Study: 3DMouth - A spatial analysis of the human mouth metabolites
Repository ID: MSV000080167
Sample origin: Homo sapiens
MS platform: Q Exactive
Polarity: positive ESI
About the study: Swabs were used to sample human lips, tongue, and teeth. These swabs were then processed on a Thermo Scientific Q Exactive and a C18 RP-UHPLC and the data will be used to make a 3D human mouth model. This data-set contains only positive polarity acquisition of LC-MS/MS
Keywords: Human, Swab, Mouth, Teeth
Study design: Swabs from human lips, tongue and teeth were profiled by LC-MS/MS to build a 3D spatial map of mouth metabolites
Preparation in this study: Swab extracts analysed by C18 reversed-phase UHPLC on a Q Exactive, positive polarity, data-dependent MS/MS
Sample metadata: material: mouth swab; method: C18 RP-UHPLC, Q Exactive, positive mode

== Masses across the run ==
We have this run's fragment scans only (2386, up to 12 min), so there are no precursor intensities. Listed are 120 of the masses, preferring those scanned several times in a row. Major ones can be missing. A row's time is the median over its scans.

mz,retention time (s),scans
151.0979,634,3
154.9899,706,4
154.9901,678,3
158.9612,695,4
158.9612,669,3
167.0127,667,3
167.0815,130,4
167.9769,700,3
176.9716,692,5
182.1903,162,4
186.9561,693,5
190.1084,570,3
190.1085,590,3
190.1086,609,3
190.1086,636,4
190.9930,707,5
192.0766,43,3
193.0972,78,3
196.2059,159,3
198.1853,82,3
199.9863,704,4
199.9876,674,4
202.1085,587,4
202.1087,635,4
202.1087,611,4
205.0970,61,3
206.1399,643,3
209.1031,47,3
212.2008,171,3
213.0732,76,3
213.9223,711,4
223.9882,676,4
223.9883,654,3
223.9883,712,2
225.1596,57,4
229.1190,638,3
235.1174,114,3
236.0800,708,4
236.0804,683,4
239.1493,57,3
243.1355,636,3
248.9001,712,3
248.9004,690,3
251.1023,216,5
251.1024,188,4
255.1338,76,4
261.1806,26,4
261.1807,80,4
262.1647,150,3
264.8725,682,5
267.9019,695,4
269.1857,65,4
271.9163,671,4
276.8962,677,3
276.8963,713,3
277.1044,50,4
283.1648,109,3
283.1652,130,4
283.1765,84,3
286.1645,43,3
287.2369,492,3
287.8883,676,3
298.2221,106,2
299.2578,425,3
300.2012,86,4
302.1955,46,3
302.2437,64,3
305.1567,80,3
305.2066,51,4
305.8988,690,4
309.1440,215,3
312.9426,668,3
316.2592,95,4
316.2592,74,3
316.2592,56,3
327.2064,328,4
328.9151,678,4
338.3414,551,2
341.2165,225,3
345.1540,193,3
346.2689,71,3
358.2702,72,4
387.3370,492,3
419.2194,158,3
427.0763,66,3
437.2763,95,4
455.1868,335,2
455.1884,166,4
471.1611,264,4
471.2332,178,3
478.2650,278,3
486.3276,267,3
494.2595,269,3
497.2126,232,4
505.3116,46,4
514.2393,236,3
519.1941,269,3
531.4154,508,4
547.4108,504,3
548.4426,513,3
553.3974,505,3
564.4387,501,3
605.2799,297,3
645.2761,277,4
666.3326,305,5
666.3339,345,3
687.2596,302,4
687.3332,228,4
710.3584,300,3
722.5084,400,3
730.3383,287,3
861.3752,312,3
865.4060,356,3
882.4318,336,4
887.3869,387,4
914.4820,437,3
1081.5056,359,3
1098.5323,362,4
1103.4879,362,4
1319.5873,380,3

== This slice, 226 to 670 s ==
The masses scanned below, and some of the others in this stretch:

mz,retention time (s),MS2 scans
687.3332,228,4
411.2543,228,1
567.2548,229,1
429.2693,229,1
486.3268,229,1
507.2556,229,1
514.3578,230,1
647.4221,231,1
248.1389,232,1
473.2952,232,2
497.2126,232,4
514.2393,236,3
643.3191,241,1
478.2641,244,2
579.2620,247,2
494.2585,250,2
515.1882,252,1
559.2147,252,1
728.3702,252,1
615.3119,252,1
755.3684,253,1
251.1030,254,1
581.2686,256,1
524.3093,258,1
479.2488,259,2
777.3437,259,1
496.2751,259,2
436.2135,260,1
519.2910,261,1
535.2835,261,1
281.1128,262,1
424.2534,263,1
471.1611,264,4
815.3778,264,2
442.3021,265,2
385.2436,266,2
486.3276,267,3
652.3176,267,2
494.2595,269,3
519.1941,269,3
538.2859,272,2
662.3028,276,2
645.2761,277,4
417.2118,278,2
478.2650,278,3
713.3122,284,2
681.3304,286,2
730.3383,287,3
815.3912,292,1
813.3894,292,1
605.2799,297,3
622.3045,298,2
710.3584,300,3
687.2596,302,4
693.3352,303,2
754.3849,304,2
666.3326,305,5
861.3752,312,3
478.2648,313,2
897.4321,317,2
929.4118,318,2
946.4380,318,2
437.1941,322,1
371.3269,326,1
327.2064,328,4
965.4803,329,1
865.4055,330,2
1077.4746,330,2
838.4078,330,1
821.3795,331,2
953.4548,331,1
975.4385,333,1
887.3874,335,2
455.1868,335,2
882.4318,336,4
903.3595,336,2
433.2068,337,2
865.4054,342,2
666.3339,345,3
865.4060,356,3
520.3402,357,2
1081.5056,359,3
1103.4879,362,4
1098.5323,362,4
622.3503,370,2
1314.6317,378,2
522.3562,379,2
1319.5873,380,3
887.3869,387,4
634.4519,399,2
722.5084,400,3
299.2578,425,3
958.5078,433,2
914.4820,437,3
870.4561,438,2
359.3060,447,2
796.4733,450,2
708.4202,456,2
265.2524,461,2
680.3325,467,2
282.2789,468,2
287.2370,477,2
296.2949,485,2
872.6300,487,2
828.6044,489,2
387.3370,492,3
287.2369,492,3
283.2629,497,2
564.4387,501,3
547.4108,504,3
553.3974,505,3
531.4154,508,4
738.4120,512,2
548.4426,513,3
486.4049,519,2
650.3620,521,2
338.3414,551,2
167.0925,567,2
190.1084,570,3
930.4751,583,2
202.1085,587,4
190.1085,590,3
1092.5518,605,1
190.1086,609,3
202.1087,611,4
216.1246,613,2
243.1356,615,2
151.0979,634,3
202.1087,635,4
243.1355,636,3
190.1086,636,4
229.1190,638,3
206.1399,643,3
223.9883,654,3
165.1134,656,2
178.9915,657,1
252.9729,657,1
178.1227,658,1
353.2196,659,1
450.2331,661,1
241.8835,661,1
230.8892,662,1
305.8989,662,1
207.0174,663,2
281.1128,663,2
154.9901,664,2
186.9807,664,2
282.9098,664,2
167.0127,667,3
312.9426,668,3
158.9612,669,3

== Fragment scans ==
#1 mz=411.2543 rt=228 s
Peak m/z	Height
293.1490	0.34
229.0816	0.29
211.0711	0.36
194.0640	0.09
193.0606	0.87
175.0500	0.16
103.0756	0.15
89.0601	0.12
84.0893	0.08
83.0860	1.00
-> By mass alone: 89.0601 C4H9O2+, 83.0860 C6H11+.

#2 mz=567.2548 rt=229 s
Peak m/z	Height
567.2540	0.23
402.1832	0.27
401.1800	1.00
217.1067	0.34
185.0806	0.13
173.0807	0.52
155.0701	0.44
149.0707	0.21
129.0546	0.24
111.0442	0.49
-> Ranked ion formulas (unconfirmed): C27H39N2O11+, score 0.32.

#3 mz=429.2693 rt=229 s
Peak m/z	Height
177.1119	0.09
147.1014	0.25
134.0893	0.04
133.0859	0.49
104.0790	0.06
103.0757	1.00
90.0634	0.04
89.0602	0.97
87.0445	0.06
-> [M+H]+ of C19H40O10, probably nonaethylene glycol monomethyl ether, COCCOCCOCCOCCOCCOCCOCCOCCOCCO. Estimated probability 0.76. Likely class: Organooxygen compounds.
Chance of each structure for C19H40O10 [M+H]+: nonaethylene glycol monomethyl ether, COCCOCCOCCOCCOCCOCCOCCOCCOCCO 0.76; other 0.24
Peak formulas, by exact mass: 177.1119: C8H17O4+; 147.1014: C7H15O3+ from *CCOCCOCCOC; 133.0859: C6H13O3+; 103.0757: C5H11O2+ from *CCOCCOC; 89.0602: C4H9O2+; 87.0445: C4H7O2+

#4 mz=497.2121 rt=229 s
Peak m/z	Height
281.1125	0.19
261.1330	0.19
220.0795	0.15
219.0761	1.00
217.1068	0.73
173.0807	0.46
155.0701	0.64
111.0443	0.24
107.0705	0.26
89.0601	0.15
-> Reads as magnesium adduct ion (MgC17H37N4O9S+). Estimated probability 0.82.

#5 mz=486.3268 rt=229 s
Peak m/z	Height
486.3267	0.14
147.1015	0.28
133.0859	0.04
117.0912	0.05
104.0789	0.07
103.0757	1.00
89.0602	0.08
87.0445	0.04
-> [M+NH4]+ of C22H44O10; best candidate, uncertain: C=CCOCCOCCOCCOCCOCCOCCOCCOCCOCCOC. Estimated probability 0.58. Likely class: Organooxygen compounds.
Chance of each structure for C22H44O10 [M+NH4]+: C=CCOCCOCCOCCOCCOCCOCCOCCOCCOCCOC 0.58; other 0.42
Peak formulas, by exact mass: 486.3267: precursor; 147.1015: C7H15O3+; 133.0859: C6H13O3+; 117.0912: C6H13O2+; 103.0757: C5H11O2+; 89.0602: C4H9O2+

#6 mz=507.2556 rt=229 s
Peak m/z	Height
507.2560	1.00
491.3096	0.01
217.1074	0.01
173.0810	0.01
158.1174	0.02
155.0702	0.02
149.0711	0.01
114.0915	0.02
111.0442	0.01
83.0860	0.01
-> Elutes with scan 5, and together they fit one molecule, C22H44O10, as [M+NH4]+ there and [M+K]+ here. That would make the ion C22H44KO10+.

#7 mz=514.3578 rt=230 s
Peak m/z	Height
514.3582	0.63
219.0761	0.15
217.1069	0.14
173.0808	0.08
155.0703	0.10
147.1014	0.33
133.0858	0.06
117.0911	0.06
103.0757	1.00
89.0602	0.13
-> Ranked ion formulas (unconfirmed): C24H52NO10+, score 0.28. By mass alone: 89.0602 C4H9O2+.

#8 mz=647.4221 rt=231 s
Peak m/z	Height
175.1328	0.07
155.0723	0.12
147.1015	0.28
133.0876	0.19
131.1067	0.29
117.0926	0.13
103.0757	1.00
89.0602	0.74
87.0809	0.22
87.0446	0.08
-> Best ion formula, uncertain: C30H63O14+. Estimated probability 0.55.
Chance of each structure for C30H62O14 [M+H]+: CCCOCCOCCOCCOCCOCCOCCOCCOCCOCCOCCOCCOCCOCCOC 0.08; COCCOCCOCCOCCOCCOCCOCCOCCOCCOCCOCCOCCOCCOC(C)C (in silico) 0.04; other 0.88
Peak formulas, by exact mass: 175.1328: C9H19O3+; 147.1015: C7H15O3+; 131.1067: C7H15O2+; 103.0757: C5H11O2+; 89.0602: C4H9O2+; 87.0809: C5H11O+; 87.0446: C4H7O2+

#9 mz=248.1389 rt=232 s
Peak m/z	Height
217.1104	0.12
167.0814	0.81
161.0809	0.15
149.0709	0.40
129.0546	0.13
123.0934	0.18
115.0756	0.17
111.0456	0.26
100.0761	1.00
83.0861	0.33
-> Best ion formula, uncertain: C13H18N3O2+. Estimated probability 0.71.
Peak formulas, by exact mass: 167.0814: C8H11N2O2+ (loss of C5H7N); 149.0709: C8H9N2O+ (loss of C5H9NO); 115.0756: C6H11O2+ (loss of C7H7N3); 100.0761: C5H10NO+ (loss of C8H8N2O); 83.0861: C6H11+ (loss of C7H7N3O2)

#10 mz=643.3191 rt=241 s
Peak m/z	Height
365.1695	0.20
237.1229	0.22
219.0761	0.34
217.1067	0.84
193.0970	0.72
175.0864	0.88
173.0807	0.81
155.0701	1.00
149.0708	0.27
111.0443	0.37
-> No annotation.

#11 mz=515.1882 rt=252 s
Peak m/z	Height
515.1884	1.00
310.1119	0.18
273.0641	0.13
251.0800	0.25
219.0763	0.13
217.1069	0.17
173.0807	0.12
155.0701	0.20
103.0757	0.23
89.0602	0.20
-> Ion formula C22H36KO11+; adduct and structure open. This ion alone may not settle the call.

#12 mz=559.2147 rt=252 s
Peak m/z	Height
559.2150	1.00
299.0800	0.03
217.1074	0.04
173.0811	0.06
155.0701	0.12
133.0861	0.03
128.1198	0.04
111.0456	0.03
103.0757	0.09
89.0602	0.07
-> Likely formula C24H40O12 ([M+K]+, ion C24H40KO12+). This ion alone may not settle the call. Estimated probability 0.80.
Peak formulas, by exact mass: 559.2150: precursor; 217.1074: C10H17O5+; 173.0811: C8H13O4+; 133.0861: C6H13O3+; 103.0757: C5H11O2+; 89.0602: C4H9O2+

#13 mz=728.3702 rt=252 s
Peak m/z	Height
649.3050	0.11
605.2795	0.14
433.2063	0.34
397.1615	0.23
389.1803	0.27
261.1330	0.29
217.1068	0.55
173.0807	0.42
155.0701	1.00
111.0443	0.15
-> Best ion formula, uncertain: C32H58NO17+. Estimated probability 0.56.
Chance of each structure for C32H54O17 [M+NH4]+: O=C(CCCCC(=O)OCCOCCOC(=O)CCCCC(=O)OCCOCCOC(=O)CCCCC(=O)OCCOCCO)OCCO (in silico) 0.19; other 0.81
Peak formulas, by exact mass: 649.3050: C30H49O15+; 433.2063: C20H33O10+; 397.1615: C30H21O+; 389.1803: C18H29O9+; 261.1330: C12H21O6+; 217.1068: C10H17O5+; 173.0807: C8H13O4+; 111.0443: C6H7O2+

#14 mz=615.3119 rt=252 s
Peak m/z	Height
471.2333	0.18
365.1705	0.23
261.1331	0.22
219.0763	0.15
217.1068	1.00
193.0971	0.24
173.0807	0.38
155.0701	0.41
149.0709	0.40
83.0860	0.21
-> Best ion formula, uncertain: C29H47N2O12+. Estimated probability 0.54.
Peak formulas, by exact mass: 471.2333: C22H35N2O9+ (loss of C7H12O3); 365.1705: C18H25N2O6+; 261.1331: C12H21O6+; 219.0763: C11H11N2O3+; 217.1068: C10H17O5+; 193.0971: C10H13N2O2+; 173.0807: C8H13O4+; 149.0709: C8H9N2O+; 83.0860: C6H11+

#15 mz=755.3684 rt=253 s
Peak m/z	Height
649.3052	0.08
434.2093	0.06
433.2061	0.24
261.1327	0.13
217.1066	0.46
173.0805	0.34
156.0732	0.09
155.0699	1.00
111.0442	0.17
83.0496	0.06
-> Likely formula C34H58O18 ([M+H]+, ion C34H59O18+). Estimated probability 0.72.
Peak formulas, by exact mass: 649.3052: C30H49O15+ (loss of C4H10O3); 433.2061: C20H33O10+; 261.1327: C12H21O6+; 217.1066: C10H17O5+; 173.0805: C8H13O4+; 111.0442: C6H7O2+; 83.0496: C5H7O+

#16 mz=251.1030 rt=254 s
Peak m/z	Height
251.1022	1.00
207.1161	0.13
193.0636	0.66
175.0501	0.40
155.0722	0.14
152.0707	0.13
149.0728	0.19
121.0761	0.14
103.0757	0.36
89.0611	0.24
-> By mass alone: 121.0761 C7H9N2+.

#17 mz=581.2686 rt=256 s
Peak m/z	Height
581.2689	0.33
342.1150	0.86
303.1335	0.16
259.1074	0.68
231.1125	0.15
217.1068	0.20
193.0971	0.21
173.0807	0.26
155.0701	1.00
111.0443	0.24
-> Ranked ion formulas (unconfirmed): C28H41N2O11+, score 0.58. If right, neutral C28H40N2O11, [M+H]+. Under C28H41N2O11+: fragments: 303.1335 C16H19N2O4+, 259.1074 C14H15N2O3+, 231.1125 C13H15N2O2+, 217.1068 C10H17O5+, 193.0971 C10H13N2O2+, 173.0807 C8H13O4+, 111.0443 C6H7O2+.

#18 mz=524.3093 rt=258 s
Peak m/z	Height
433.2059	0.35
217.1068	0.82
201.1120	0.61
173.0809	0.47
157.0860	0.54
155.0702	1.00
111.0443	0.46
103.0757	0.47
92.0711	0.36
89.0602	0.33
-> Best ion formula, uncertain: C24H46NO11+. Estimated probability 0.54.
Peak formulas, by exact mass: 217.1068: C10H17O5+; 201.1120: C10H17O4+; 173.0809: C8H13O4+; 157.0860: C8H13O3+; 111.0443: C6H7O2+; 103.0757: C5H11O2+; 89.0602: C4H9O2+

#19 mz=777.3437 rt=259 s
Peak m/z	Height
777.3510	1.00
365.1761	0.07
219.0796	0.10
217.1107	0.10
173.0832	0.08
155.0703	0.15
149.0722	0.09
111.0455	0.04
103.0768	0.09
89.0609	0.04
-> By mass alone: 89.0609 C4H9O2+. Possible markers: 89.0609 (polyethylene glycol unit).

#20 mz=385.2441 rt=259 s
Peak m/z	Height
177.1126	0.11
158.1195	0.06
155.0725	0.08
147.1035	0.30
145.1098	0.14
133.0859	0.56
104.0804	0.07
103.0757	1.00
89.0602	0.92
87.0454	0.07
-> Best ion formula, uncertain: C17H37O9+. This ion alone may not settle the call. Estimated probability 0.70.
Peak formulas, by exact mass: 177.1126: C8H17O4+; 133.0859: C6H13O3+; 103.0757: C5H11O2+; 89.0602: C4H9O2+

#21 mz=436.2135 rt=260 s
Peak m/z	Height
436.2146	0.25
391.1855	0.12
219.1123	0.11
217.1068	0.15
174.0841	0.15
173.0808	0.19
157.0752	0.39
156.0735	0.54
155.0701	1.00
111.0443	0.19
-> Reads as magnesium adduct ion (MgC16H34N3O9+). Estimated probability 0.76.

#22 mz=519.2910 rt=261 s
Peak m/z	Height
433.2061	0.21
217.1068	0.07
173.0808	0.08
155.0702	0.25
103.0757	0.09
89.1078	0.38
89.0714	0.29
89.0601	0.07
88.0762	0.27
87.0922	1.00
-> Ranked ion formulas (unconfirmed): C24H43N2O10+, score 0.29. By mass alone: 89.1078 C4H13N2+, 89.0714 C3H9N2O+, 89.0601 C4H9O2+, 88.0762 C4H10NO+, 87.0922 C4H11N2+.

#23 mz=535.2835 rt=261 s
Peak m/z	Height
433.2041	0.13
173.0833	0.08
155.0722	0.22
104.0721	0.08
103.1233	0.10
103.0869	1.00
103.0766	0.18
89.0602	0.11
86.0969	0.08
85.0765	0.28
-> Best ion formula, uncertain: C24H43N2O11+. This ion alone may not settle the call. Estimated probability 0.57.
Peak formulas, by exact mass: 103.1233: C5H15N2+; 103.0869: C4H11N2O+; 103.0766: C5H11O2+; 89.0602: C4H9O2+; 86.0969: C5H12N+; 85.0765: C4H9N2+

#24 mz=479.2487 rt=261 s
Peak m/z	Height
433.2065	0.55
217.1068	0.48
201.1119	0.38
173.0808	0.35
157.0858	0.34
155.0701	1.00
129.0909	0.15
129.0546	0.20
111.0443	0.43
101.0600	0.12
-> Likely formula C22H38O11 ([M+H]+, ion C22H39O11+). Estimated probability 0.79.
Chance of each structure for C22H38O11 [M+H]+: CCOC(=O)CCCCC(=O)OCCOCCOCCOC(=O)CCCCC(=O)OCCO (in silico) 0.07; CCOC(=O)CCCCC(=O)OCCOCCOC(=O)CCCCC(=O)OCCOCCO (in silico) 0.03; other 0.90
Peak formulas, by exact mass: 433.2065: C20H33O10+ (loss of C2H6O); 217.1068: C10H17O5+; 201.1119: C10H17O4+; 173.0808: C8H13O4+; 157.0858: C8H13O3+; 129.0909: C7H13O2+; 129.0546: C6H9O3+; 111.0443: C6H7O2+; 101.0600: C5H9O2+

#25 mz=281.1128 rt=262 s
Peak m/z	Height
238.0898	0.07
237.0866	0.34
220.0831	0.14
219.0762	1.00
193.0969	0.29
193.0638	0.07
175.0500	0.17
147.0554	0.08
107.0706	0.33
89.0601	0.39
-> Ranked ion formulas (unconfirmed): C13H17N2O5+, score 0.64. If right, neutral C13H16N2O5, [M+H]+. Under C13H17N2O5+: assigned ions: 237.0866 C11H13N2O4+, 219.0762 C11H11N2O3+, 193.0969 C10H13N2O2+, 175.0500 C9H7N2O2+, 147.0554 C8H7N2O+, 107.0706 C4H11O3+, 89.0601 C4H9O2+.

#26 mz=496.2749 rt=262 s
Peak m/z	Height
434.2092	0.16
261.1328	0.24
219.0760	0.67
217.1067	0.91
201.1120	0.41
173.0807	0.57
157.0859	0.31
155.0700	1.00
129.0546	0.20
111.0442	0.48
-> Comes out with scan 24, and together they fit one molecule, C22H38O11, as [M+H]+ there and [M+NH4]+ here. So this ion is probably C22H42NO11+.
Peak formulas, by exact mass: 261.1328: C12H21O6+; 217.1067: C10H17O5+; 201.1120: C10H17O4+; 173.0807: C8H13O4+; 157.0859: C8H13O3+; 129.0546: C6H9O3+; 111.0442: C6H7O2+

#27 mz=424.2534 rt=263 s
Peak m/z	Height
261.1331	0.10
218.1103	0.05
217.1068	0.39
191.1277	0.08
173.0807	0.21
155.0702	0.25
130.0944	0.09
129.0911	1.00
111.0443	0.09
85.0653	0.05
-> Likely formula C19H34O9 ([M+NH4]+, ion C19H38NO9+). Estimated probability 0.87.
Peak formulas, by exact mass: 261.1331: C12H21O6+ (loss of C7H17NO3); 217.1068: C10H17O5+; 191.1277: C9H19O4+; 173.0807: C8H13O4+; 129.0911: C7H13O2+; 111.0443: C6H7O2+; 85.0653: C5H9O+

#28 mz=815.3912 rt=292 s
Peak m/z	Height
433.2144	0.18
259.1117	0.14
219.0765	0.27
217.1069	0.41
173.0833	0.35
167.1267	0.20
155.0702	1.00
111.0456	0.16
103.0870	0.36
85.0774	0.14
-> By mass alone: 103.0870 C4H11N2O+.

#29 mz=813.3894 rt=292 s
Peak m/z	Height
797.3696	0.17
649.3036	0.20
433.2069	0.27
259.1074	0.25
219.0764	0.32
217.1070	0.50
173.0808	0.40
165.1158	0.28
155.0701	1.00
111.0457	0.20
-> Not annotated.

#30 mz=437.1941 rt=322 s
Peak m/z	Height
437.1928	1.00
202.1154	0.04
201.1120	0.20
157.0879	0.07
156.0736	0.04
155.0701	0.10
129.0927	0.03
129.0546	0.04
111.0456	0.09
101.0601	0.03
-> Best ion formula, uncertain: C24H30NaO6+. This scan alone may not settle the call. Estimated probability 0.74.
Chance of each structure for C24H30O6 [M+Na]+: Dimethyldibenzylidene sorbitol, Cc1ccc(C2OC3COC(c4ccc(C)c(C)c4)OC3C(C(O)CO)O2)cc1C 0.19; CCc1ccc(C2OC3COC(c4ccc(CC)cc4)OC3C(C(O)CO)O2)cc1 0.06; other 0.75
Peak formulas, by exact mass: 437.1928: precursor; 201.1120: C10H17O4+; 129.0546: C6H9O3+; 101.0601: C5H9O2+

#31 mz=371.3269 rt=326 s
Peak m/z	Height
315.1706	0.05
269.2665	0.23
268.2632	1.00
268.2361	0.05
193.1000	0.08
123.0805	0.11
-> Best ion formula, uncertain: C21H43N2O3+. Estimated probability 0.77.
Peak formulas, by exact mass: 268.2632: C17H34NO+ (loss of C4H9NO2); 123.0805: C8H11O+

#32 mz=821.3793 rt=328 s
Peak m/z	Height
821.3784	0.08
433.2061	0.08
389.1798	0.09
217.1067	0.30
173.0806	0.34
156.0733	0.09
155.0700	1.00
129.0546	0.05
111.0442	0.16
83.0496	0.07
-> Best ion formula, uncertain: C38H61O19+. Estimated probability 0.58.
Chance of each structure for C38H60O19 [M+H]+: O=C1CCCCC(=O)OCCOCCOC(=O)CCCCC(=O)OCCOC(=O)CCCCC(=O)OCCOCCOC(=O)CCCCC(=O)OCCOCCO1 (in silico) 0.18; other 0.82
Peak formulas, by exact mass: 821.3784: precursor; 433.2061: C20H33O10+; 389.1798: C18H29O9+; 217.1067: C10H17O5+; 173.0806: C8H13O4+; 129.0546: C6H9O3+; 111.0442: C6H7O2+; 83.0496: C5H7O+

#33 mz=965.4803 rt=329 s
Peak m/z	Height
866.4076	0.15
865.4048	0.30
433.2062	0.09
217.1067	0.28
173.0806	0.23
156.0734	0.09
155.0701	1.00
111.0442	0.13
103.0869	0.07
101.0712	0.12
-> By mass alone: 103.0869 C4H11N2O+, 101.0712 C4H9N2O+.

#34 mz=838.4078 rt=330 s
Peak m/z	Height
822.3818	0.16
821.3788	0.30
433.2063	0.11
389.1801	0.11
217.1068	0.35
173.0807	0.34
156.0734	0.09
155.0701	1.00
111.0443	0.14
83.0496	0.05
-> Likely formula C38H60O19 ([M+NH4]+, ion C38H64NO19+). Estimated probability 0.89.
Peak formulas, by exact mass: 822.3818: C37H60NO19+ (loss of CH4); 821.3788: C38H61O19+ (loss of NH3); 433.2063: C20H33O10+; 389.1801: C18H29O9+; 217.1068: C10H17O5+; 173.0807: C8H13O4+; 111.0443: C6H7O2+; 83.0496: C5H7O+

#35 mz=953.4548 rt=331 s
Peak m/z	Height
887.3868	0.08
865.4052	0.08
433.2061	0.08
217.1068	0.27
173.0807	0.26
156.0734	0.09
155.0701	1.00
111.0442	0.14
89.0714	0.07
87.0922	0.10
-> Best ion formula, uncertain: C44H73O22+. This ion alone may not settle the call. Estimated probability 0.66.
Peak formulas, by exact mass: 887.3868: C42H63O20+; 865.4052: C40H65O20+ (loss of C4H8O2); 433.2061: C20H33O10+; 217.1068: C10H17O5+; 173.0807: C8H13O4+; 111.0442: C6H7O2+

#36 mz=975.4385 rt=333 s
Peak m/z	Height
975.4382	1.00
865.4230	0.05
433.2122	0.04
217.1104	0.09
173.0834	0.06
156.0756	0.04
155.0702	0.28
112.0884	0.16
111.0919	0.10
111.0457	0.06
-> Best ion formula, uncertain: C44H72NaO22+. This ion alone may not settle the call. Estimated probability 0.74.

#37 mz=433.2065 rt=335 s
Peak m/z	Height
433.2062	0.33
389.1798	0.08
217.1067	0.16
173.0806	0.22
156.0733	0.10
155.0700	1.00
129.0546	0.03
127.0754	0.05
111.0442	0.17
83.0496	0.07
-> [M+H]+ of C20H32O10; best candidate, uncertain: 1,4,7,14,17,20-hexaoxacyclohexacosane-8,13,21,26-tetrone, O=C1CCCCC(=O)OCCOCCOC(=O)CCCCC(=O)OCCOCCO1. Estimated probability 0.67. Likely class: Carboxylic acids and derivatives.
Chance of each structure for C20H32O10 [M+H]+: 1,4,7,14,17,20-hexaoxacyclohexacosane-8,13,21,26-tetrone, O=C1CCCCC(=O)OCCOCCOC(=O)CCCCC(=O)OCCOCCO1 0.67; other 0.33
Peak formulas, by exact mass: 433.2062: precursor; 389.1798: C18H29O9+ (loss of C2H4O); 217.1067: C10H17O5+; 173.0806: C8H13O4+; 127.0754: C7H11O2+; 111.0442: C6H7O2+; 83.0496: C5H7O+

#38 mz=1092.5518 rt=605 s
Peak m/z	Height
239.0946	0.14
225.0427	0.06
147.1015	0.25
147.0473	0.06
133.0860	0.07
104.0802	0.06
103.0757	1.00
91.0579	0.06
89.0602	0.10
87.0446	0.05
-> By mass alone: 89.0602 C4H9O2+, 87.0446 C4H7O2+.

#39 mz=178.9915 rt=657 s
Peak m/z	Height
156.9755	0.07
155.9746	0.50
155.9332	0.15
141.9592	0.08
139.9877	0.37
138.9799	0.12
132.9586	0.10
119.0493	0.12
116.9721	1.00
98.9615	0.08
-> Reads as inorganic or metal-containing ion. Estimated probability 0.80.

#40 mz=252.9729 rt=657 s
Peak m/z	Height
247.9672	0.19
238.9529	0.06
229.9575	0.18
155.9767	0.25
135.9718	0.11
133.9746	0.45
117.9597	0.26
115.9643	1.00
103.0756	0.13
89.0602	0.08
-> Reads as inorganic or metal-containing ion. Estimated probability 0.80.

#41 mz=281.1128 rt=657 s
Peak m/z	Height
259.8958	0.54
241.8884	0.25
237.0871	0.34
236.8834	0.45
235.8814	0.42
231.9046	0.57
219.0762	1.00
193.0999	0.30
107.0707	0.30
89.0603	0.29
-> Best ion formula, uncertain: C13H17N2O5+. This spectrum alone may not be enough to confirm it. Much of the strong signal is not assigned to this ion.

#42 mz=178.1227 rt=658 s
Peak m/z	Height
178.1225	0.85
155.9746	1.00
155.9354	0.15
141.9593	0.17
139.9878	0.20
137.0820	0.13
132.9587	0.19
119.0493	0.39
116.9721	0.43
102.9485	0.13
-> Best ion formula, uncertain: C11H16NO+. Much of the strong signal is not assigned to this ion.

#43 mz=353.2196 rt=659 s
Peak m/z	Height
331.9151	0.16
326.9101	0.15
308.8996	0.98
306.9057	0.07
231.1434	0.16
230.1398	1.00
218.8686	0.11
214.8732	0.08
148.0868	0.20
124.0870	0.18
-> Reads as magnesium adduct ion (MgC13H35N3O4S+). Estimated probability 0.71.

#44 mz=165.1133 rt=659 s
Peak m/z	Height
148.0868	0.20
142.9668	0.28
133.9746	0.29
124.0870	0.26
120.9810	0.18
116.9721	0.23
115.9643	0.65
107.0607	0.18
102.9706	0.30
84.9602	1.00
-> Best ion formula, uncertain: C8H13N4+. Much of the strong signal is not assigned to this ion.

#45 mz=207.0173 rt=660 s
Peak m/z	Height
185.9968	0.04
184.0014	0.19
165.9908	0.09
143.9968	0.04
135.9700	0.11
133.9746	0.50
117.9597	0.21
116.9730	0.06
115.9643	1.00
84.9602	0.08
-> Reads as inorganic or metal-containing ion. Estimated probability 0.80.

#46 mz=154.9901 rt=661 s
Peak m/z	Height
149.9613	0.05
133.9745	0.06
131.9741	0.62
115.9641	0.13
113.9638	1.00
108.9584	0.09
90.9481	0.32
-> Reads as inorganic or metal-containing ion. Estimated probability 0.80.

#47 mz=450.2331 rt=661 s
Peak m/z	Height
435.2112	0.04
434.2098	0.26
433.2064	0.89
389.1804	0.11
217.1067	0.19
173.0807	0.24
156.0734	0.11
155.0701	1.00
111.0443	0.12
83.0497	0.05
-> [M+NH4]+ of C20H32O10, probably 1,4,7,14,17,20-hexaoxacyclohexacosane-8,13,21,26-tetrone, O=C1CCCCC(=O)OCCOCCOC(=O)CCCCC(=O)OCCOCCO1. Estimated probability 0.74. Likely class: Carboxylic acids and derivatives.
Chance of each structure for C20H32O10 [M+NH4]+: 1,4,7,14,17,20-hexaoxacyclohexacosane-8,13,21,26-tetrone, O=C1CCCCC(=O)OCCOCCOC(=O)CCCCC(=O)OCCOCCO1 0.74; other 0.26
Peak formulas, by exact mass: 433.2064: C20H33O10+ (loss of NH3); 389.1804: C18H29O9+ (loss of C2H7NO); 217.1067: C10H17O5+; 173.0807: C8H13O4+; 111.0443: C6H7O2+; 83.0497: C5H7O+

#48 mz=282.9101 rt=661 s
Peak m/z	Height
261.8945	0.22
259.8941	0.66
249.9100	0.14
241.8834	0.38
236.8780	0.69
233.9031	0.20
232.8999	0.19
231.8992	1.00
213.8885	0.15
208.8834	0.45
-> Reads as inorganic or metal-containing ion. Estimated probability 0.80.

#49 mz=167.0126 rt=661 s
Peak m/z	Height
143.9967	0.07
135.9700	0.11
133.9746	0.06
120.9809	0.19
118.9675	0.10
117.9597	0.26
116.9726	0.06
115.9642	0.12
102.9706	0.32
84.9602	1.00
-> Reads as inorganic or metal-containing ion. Estimated probability 0.80.

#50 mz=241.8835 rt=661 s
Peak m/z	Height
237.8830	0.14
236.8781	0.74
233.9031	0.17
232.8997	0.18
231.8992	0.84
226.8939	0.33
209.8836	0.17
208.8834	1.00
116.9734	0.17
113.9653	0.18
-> Reads as inorganic or metal-containing ion. Estimated probability 0.80.

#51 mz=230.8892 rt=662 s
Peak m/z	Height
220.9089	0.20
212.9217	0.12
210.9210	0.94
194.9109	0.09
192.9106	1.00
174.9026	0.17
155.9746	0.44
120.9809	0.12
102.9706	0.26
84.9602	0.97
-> Reads as inorganic or metal-containing ion. Estimated probability 0.80.

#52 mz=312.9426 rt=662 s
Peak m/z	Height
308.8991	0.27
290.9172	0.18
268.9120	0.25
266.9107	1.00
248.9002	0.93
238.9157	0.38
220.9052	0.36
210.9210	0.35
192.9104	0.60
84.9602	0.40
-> Reads as inorganic or metal-containing ion. Estimated probability 0.80.

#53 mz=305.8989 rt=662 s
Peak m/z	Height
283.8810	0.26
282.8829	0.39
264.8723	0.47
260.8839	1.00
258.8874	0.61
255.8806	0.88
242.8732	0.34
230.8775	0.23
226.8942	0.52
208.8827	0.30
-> Reads as inorganic or metal-containing ion. Estimated probability 0.80.

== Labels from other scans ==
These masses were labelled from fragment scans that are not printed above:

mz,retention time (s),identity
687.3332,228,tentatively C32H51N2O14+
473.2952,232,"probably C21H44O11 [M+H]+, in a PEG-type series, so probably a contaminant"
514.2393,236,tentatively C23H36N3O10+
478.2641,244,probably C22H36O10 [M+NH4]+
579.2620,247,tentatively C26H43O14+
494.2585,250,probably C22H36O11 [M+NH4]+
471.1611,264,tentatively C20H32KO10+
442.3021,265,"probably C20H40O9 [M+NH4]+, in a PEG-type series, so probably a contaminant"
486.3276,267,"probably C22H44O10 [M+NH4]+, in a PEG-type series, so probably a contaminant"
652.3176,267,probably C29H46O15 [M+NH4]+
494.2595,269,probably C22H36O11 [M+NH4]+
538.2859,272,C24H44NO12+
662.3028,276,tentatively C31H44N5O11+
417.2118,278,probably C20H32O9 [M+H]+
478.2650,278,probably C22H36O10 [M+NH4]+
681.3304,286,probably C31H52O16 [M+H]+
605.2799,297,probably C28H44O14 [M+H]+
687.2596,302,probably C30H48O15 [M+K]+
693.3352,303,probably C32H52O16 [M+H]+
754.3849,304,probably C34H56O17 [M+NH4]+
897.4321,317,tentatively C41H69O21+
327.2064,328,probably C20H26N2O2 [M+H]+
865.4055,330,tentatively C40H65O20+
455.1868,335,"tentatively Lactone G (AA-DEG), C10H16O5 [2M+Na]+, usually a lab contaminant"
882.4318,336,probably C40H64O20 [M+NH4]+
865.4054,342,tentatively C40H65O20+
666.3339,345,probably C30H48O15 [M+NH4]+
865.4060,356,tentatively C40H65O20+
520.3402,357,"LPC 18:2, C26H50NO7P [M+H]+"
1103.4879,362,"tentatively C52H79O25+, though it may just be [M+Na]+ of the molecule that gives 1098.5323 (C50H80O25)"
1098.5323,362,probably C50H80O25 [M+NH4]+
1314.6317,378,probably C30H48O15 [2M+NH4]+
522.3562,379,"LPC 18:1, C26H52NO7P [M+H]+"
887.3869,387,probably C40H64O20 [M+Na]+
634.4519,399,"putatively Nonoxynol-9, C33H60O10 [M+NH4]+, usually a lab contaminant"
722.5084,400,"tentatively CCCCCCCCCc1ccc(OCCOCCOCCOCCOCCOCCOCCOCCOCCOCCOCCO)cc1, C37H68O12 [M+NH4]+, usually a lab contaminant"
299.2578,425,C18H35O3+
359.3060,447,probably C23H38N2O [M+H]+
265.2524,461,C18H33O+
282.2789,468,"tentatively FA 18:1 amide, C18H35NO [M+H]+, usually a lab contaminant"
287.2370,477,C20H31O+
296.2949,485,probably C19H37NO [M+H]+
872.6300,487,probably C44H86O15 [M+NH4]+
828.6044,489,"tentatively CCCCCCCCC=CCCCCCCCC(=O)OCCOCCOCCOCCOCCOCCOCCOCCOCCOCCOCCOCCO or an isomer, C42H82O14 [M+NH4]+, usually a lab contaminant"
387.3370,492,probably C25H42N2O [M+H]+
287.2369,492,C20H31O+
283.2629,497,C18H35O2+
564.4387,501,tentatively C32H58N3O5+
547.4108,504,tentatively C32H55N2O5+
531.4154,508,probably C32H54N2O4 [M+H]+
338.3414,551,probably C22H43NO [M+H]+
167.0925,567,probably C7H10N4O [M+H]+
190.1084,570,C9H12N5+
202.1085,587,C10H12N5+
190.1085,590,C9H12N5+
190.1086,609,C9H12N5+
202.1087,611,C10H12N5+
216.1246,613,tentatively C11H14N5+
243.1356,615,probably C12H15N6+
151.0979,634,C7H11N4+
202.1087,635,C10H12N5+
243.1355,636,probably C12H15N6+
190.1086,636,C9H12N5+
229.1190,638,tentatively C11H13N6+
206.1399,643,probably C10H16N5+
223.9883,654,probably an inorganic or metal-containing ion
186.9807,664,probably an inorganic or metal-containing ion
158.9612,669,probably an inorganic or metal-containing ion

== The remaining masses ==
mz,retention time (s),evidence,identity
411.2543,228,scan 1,unknown
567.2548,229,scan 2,unknown
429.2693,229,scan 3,"likely nonaethylene glycol monomethyl ether, C19H40O10 [M+H]+, usually a lab contaminant"
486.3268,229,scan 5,"tentatively C=CCOCCOCCOCCOCCOCCOCCOCCOCCOCCOC, C22H44O10 [M+NH4]+, usually a lab contaminant"
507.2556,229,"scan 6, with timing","probably [M+K]+ of the molecule that gives 486.3268 (tentatively C=CCOCCOCCOCCOCCOCCOCCOCCOCCOCCOC), usually a lab contaminant"
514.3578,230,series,"likely a PEG-type polymer or detergent, in a series with steps of C2H4O"
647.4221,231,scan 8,tentatively C30H63O14+
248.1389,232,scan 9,tentatively C13H18N3O2+
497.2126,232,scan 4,probably a magnesium adduct ion
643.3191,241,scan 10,unknown
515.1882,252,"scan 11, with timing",probably [M+K]+ of the molecule that gives 494.2585 (C22H36O11)
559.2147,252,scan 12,probably C24H40O12 [M+K]+
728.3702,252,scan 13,tentatively C32H58NO17+
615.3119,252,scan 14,tentatively C29H47N2O12+
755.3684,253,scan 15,probably C34H58O18 [M+H]+
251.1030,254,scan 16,unknown
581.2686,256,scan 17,unknown
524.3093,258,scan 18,tentatively C24H46NO11+
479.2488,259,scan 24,probably C22H38O11 [M+H]+
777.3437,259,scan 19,unknown
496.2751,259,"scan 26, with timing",probably [M+NH4]+ of the molecule that gives 479.2488 (C22H38O11)
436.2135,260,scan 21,probably a magnesium adduct ion
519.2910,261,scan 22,unknown
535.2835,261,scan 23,tentatively C24H43N2O11+
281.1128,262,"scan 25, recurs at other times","unknown (perhaps background, or a peak's tail)"
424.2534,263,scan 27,probably C19H34O9 [M+NH4]+
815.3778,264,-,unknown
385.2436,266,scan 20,tentatively C17H37O9+
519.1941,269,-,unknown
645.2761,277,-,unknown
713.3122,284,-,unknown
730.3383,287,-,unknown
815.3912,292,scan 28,unknown
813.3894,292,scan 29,unknown
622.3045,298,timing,probably [M+NH4]+ of the molecule that gives 605.2799 (C28H44O14)
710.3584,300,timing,probably [M+NH4]+ of the molecule that gives 693.3352 (C32H52O16)
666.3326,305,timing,probably [M+NH4]+ of the molecule that gives 687.2596 (C30H48O15)
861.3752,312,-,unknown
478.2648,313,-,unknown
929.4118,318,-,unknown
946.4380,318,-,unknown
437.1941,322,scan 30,tentatively C24H30NaO6+
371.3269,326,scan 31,tentatively C21H43N2O3+
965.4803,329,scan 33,unknown
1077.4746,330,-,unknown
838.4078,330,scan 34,probably C38H60O19 [M+NH4]+
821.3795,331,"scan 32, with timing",probably [M+H]+ of the molecule that gives 838.4078 (C38H60O19)
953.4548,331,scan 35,tentatively C44H73O22+
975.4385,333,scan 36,tentatively C44H72NaO22+
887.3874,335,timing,probably [M+Na]+ of the molecule that gives 882.4318 (C40H64O20)
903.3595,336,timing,probably [M+K]+ of the molecule that gives 882.4318 (C40H64O20)
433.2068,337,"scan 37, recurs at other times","tentatively 1,4,7,14,17,20-hexaoxacyclohexacosane-8,13,21,26-tetrone, C20H32O10 [M+H]+, usually a lab contaminant (perhaps background, or a peak's tail)"
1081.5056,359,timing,probably [M+H]+ of the molecule that gives 1098.5323 (C50H80O25)
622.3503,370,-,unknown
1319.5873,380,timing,probably [2M+Na]+ of the molecule that gives 1314.6317 (C30H48O15)
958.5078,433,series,"likely a PEG-type polymer or detergent, in a series with steps of C2H4O"
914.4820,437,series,"likely a PEG-type polymer or detergent, in a series with steps of C2H4O"
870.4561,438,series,"likely a PEG-type polymer or detergent, in a series with steps of C2H4O"
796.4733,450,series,"likely a PEG-type polymer or detergent, in a series with steps of C2H4O"
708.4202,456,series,"likely a PEG-type polymer or detergent, in a series with steps of C2H4O"
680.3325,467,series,"likely a PEG-type polymer or detergent, in a series with steps of C2H4O"
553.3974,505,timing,probably [M+Na]+ of the molecule that gives 531.4154 (C32H54N2O4)
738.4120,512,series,"likely a PEG-type polymer or detergent, in a series with steps of C2H4O"
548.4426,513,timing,probably [M+NH4]+ of the molecule that gives 531.4154 (C32H54N2O4)
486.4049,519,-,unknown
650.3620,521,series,"likely a PEG-type polymer or detergent, in a series with steps of C2H4O"
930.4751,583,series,"likely a PEG-type polymer or detergent, in a series with steps of C2H4O"
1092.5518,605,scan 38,unknown
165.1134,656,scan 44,tentatively C8H13N4+ (the spectrum may be mixed)
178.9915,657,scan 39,probably an inorganic or metal-containing ion
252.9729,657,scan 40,probably an inorganic or metal-containing ion
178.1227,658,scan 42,tentatively C11H16NO+ (the spectrum may be mixed)
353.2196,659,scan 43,probably a magnesium adduct ion
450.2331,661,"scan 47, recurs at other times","likely 1,4,7,14,17,20-hexaoxacyclohexacosane-8,13,21,26-tetrone, C20H32O10 [M+NH4]+, usually a lab contaminant (perhaps background, or a peak's tail)"
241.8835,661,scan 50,probably an inorganic or metal-containing ion
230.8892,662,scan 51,probably an inorganic or metal-containing ion
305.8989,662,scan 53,probably an inorganic or metal-containing ion
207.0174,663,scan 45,probably an inorganic or metal-containing ion
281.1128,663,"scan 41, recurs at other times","tentatively C13H17N2O5+ (the spectrum may be mixed) (perhaps background, or a peak's tail)"
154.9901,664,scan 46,probably an inorganic or metal-containing ion
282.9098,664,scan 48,probably an inorganic or metal-containing ion
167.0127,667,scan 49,probably an inorganic or metal-containing ion
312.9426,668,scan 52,probably an inorganic or metal-containing ion

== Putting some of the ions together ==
- At 229 s, 2 masses probably come from one molecule, tentatively C=CCOCCOCCOCCOCCOCCOCCOCCOCCOCCOC (C22H44O10), usually a lab contaminant: 486.3268 [M+NH4]+ and 507.2556 [M+K]+.
- At 250 s, 2 masses probably come from one molecule, C22H36O11: 494.2585 [M+NH4]+ and 515.1882 [M+K]+.
- At 259 s, 2 masses probably come from one molecule, C22H38O11: 479.2488 [M+H]+ and 496.2751 [M+NH4]+.
- At 297 s, 2 masses probably come from one molecule, C28H44O14: 605.2799 [M+H]+ and 622.3045 [M+NH4]+.
- At 302 s, 2 masses probably come from one molecule, C30H48O15: 687.2596 [M+K]+ and 666.3326 [M+NH4]+.
- At 303 s, 2 masses probably come from one molecule, C32H52O16: 693.3352 [M+H]+ and 710.3584 [M+NH4]+.
- At 330 s, 2 masses probably come from one molecule, C38H60O19: 838.4078 [M+NH4]+ and 821.3795 [M+H]+.
- At 336 s, 3 masses probably come from one molecule, C40H64O20: 882.4318 [M+NH4]+, 887.3874 [M+Na]+ and 903.3595 [M+K]+.
- At 362 s, 2 masses probably come from one molecule, C50H80O25: 1098.5323 [M+NH4]+ and 1081.5056 [M+H]+.
- At 378 s, 2 masses probably come from one molecule, C30H48O15: 1314.6317 [2M+NH4]+ and 1319.5873 [2M+Na]+.
- At 508 s, 3 masses probably come from one molecule, C32H54N2O4: 531.4154 [M+H]+, 553.3974 [M+Na]+ and 548.4426 [M+NH4]+.